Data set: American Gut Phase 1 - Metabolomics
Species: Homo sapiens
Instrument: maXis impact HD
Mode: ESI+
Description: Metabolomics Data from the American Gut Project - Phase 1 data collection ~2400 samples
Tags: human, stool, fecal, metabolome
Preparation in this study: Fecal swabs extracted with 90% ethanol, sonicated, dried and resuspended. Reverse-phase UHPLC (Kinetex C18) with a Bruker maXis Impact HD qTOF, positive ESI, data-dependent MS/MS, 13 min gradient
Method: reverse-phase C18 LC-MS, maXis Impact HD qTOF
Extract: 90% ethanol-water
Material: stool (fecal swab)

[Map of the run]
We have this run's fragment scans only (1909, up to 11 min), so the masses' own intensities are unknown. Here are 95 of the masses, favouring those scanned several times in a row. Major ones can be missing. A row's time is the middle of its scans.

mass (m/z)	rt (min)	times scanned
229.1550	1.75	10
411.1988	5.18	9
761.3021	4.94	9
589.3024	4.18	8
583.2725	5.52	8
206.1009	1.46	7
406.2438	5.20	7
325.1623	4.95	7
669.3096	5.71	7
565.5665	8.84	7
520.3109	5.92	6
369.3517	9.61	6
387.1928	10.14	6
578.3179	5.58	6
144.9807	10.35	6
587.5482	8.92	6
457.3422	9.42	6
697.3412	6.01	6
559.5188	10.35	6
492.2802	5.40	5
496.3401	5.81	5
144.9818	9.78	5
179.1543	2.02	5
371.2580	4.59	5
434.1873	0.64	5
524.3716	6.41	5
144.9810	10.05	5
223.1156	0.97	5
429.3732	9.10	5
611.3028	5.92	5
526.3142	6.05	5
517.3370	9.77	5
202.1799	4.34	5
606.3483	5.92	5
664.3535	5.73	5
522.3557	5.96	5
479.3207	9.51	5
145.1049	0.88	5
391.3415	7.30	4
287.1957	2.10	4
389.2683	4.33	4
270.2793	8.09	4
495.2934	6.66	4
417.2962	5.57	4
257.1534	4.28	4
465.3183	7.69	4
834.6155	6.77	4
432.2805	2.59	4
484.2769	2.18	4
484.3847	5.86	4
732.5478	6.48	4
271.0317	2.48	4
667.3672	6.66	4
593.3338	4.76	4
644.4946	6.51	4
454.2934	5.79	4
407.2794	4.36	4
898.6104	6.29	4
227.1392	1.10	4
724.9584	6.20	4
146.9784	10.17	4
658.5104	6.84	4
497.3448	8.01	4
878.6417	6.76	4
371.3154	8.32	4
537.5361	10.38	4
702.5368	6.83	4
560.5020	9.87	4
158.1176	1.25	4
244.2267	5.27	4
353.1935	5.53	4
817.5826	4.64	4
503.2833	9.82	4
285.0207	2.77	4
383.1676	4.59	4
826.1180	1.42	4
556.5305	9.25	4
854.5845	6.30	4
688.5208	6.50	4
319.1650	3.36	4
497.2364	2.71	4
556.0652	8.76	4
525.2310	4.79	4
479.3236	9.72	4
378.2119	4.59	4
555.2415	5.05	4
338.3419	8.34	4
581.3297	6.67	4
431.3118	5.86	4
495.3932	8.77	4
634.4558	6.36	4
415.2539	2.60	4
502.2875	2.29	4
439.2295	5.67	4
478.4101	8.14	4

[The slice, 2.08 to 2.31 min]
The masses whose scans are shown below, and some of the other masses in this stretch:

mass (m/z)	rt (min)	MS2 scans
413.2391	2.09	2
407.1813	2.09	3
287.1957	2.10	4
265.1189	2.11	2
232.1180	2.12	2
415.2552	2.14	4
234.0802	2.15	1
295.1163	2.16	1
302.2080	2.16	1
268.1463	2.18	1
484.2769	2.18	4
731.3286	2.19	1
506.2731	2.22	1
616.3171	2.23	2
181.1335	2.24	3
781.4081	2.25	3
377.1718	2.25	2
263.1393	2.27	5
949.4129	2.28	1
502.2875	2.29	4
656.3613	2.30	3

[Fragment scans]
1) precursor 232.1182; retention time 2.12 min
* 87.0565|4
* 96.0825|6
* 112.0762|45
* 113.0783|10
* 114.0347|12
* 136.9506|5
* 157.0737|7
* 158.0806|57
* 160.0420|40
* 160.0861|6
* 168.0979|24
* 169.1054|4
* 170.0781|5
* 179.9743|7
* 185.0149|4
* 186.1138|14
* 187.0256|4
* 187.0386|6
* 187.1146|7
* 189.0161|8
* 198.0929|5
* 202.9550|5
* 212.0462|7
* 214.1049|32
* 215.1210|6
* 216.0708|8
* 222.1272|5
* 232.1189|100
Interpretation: Precursor loses CH2O2 to 186.1138. Ion formula probably C10H18NO5+.

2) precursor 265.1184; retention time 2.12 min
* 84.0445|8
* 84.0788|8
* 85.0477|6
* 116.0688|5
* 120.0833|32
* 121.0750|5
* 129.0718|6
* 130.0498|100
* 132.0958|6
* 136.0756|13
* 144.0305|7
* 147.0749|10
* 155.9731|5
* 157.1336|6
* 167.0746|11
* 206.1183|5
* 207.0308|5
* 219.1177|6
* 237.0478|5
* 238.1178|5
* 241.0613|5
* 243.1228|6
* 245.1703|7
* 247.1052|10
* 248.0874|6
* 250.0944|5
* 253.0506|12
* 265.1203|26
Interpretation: Precursor loses C5H7NO3 to 136.0756. Tentatively Phenylacetylglutamine, NC(=O)CCC(NC(=O)Cc1ccccc1)C(=O)O (C13H16N2O4, [M+H]+). Estimated probability 0.58. Likely class: Carboxylic acids and derivatives.
Structure candidates for C13H16N2O4 [M+H]+, most likely first:
  58% Phenylacetylglutamine, NC(=O)CCC(NC(=O)Cc1ccccc1)C(=O)O
  42% not listed

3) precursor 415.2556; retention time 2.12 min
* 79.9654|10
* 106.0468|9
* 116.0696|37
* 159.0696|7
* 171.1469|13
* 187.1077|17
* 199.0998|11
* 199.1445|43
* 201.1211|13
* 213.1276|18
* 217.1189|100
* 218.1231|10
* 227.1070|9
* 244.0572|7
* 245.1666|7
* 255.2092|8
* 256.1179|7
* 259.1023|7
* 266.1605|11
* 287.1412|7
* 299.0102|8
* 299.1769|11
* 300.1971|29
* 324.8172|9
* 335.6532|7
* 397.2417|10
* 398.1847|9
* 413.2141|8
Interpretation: Ion formula probably C19H35N4O6+. Estimated probability 0.59.

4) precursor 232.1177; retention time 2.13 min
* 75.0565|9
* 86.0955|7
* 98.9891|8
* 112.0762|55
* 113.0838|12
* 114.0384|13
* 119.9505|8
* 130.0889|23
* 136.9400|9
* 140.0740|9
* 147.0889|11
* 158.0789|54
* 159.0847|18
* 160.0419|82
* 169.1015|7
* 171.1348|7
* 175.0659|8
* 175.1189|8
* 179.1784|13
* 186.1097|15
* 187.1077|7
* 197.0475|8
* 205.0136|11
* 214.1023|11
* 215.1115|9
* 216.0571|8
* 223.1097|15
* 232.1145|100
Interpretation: By mass alone: 169.1015 C13H13+, 112.0762 C6H10NO+.

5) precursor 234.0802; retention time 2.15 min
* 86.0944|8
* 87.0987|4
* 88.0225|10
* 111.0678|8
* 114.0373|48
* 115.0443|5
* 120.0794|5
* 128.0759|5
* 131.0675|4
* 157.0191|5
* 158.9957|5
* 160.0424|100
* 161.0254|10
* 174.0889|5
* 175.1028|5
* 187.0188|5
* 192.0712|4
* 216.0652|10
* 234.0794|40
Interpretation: Formula candidates: C9H16NO4S+ 0.10.

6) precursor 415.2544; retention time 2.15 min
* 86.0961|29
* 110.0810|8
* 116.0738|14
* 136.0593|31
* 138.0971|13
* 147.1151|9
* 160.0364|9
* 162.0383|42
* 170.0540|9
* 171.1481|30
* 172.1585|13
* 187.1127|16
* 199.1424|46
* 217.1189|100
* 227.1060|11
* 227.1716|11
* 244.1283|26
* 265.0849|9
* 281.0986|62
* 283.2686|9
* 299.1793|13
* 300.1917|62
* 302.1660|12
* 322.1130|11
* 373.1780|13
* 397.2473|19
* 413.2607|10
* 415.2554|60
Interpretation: Ion formula probably C19H35N4O6+. Estimated probability 0.57.

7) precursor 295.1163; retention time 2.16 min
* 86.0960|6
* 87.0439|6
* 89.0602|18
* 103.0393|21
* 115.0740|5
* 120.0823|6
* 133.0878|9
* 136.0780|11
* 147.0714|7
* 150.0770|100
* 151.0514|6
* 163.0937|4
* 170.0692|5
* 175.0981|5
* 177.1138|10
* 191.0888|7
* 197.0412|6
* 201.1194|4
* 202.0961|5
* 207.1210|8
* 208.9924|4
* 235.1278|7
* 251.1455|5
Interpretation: By mass alone: 103.0393 C4H7O3+, 89.0602 C4H9O2+, 87.0439 C4H7O2+, 86.0960 C5H12N+.

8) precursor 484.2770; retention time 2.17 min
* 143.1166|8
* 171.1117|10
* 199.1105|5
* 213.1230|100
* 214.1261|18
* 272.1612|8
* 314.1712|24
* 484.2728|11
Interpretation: Ion C22H38N5O7+, likely [M+H]+ of C22H37N5O7; structure open. Estimated probability 0.94.

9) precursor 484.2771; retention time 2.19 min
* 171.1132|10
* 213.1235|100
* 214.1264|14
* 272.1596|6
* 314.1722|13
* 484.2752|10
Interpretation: Ion C22H38N5O7+, likely [M+H]+ of C22H37N5O7; structure open. Estimated probability 0.97.

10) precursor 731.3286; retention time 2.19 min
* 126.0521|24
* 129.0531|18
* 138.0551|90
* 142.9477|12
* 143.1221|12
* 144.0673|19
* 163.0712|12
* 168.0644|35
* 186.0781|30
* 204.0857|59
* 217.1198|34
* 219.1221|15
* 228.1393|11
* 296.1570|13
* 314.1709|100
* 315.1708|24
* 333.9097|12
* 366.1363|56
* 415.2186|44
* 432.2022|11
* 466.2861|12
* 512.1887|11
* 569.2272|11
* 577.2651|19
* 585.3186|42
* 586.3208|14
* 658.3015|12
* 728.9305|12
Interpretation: By mass alone: 138.0551 C7H8NO2+.

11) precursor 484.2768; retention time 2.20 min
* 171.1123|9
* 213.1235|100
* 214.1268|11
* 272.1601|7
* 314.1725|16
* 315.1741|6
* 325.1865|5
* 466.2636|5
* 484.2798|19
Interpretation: Ion C22H38N5O7+, likely [M+H]+ of C22H37N5O7; structure open. Estimated probability 0.97.

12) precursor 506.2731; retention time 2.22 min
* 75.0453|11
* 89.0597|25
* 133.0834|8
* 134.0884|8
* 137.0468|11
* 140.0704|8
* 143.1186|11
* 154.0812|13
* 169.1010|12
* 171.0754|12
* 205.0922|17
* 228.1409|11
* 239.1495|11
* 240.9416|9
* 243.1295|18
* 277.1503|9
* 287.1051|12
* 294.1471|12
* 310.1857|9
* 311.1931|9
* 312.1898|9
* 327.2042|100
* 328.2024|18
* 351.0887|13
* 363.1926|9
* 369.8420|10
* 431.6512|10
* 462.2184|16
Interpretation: By mass alone: 169.1010 C13H13+, 140.0704 C7H10NO2+, 89.0597 C4H9O2+.

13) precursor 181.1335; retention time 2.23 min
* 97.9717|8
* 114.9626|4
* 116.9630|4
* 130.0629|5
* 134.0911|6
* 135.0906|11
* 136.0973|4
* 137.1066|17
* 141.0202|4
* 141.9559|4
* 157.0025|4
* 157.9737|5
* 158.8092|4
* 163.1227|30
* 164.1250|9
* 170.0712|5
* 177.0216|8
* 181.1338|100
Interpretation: Precursor loses H2O to 163.1227, C2H6O to 135.0906. Ion C10H17N2O+, likely [M+H]+ of C10H16N2O; structure open.

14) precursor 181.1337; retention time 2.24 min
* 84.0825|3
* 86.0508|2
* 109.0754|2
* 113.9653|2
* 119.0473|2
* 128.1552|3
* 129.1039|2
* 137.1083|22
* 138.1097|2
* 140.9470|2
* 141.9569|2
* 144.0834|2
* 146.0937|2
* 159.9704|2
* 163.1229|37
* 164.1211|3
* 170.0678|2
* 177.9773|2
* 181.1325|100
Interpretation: Precursor loses H2O to 163.1229. Ion C10H17N2O+, likely [M+H]+ of C10H16N2O; structure open. A better scan would help confirm this. Estimated probability 0.74.

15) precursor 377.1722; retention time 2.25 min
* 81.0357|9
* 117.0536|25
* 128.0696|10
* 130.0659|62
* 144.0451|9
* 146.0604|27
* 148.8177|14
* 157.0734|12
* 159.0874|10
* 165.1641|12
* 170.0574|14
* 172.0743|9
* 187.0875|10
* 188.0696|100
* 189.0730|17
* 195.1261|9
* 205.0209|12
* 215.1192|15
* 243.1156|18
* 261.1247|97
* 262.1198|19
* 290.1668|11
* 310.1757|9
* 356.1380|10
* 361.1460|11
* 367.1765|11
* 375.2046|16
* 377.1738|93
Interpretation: Precursor loses C6H10O5 to 215.1192. By mass alone: 165.1641 C12H21+.

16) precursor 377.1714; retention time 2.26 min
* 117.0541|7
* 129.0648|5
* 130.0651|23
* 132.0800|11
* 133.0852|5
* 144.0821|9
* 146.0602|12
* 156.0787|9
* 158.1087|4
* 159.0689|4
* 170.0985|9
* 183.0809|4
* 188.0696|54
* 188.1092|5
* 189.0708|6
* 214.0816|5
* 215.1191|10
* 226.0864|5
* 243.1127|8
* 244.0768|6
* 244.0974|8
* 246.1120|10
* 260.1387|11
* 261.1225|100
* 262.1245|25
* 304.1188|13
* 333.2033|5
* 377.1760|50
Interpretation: By mass alone: 130.0651 C9H8N+, 117.0541 C5H9O3+.

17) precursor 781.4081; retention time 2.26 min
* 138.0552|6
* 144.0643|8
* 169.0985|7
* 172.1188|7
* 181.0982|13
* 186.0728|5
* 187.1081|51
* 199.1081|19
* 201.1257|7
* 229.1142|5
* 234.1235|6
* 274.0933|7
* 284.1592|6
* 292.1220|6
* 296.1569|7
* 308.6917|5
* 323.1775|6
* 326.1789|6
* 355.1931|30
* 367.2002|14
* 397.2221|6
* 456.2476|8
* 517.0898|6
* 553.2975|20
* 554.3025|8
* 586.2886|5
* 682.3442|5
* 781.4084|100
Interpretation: By mass alone: 172.1188 C6H14N5O+, 138.0552 C7H8NO2+.

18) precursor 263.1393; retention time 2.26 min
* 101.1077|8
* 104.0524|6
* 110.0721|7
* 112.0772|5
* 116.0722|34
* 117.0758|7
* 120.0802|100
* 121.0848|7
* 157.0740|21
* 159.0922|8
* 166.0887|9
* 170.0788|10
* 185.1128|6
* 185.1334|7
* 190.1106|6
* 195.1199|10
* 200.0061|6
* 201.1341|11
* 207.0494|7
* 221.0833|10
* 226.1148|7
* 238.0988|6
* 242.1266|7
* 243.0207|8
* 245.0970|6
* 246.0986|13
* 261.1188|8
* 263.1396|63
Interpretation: Ion C14H19N2O3+, likely [M+H]+ of C14H18N2O3; structure open. Estimated probability 0.78. Likely class: Carboxylic acids and derivatives.

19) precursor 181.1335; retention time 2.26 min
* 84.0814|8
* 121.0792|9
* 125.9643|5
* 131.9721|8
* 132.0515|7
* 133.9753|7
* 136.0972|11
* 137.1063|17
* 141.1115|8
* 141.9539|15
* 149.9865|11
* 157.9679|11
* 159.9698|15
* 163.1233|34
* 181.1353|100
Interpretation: Precursor loses H2O to 163.1233. By mass alone: 163.1233 C10H15N2+.

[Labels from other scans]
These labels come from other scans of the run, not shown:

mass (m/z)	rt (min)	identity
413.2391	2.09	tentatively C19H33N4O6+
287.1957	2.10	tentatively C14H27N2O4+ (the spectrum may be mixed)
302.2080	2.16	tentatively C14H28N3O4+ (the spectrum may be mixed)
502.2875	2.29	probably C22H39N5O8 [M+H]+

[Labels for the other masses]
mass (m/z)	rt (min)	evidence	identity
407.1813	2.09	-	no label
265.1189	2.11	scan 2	tentatively Phenylacetylglutamine, C13H16N2O4 [M+H]+
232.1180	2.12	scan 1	tentatively C10H18NO5+
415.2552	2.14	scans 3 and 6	tentatively C19H35N4O6+
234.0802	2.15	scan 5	no label
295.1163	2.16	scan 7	no label
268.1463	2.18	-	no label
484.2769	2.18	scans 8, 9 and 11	probably C22H37N5O7 [M+H]+
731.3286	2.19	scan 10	no label
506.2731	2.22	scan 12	no label
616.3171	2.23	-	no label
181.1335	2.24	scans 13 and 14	probably C10H16N2O [M+H]+
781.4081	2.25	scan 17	no label
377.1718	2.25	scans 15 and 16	no label
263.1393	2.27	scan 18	probably C14H18N2O3 [M+H]+
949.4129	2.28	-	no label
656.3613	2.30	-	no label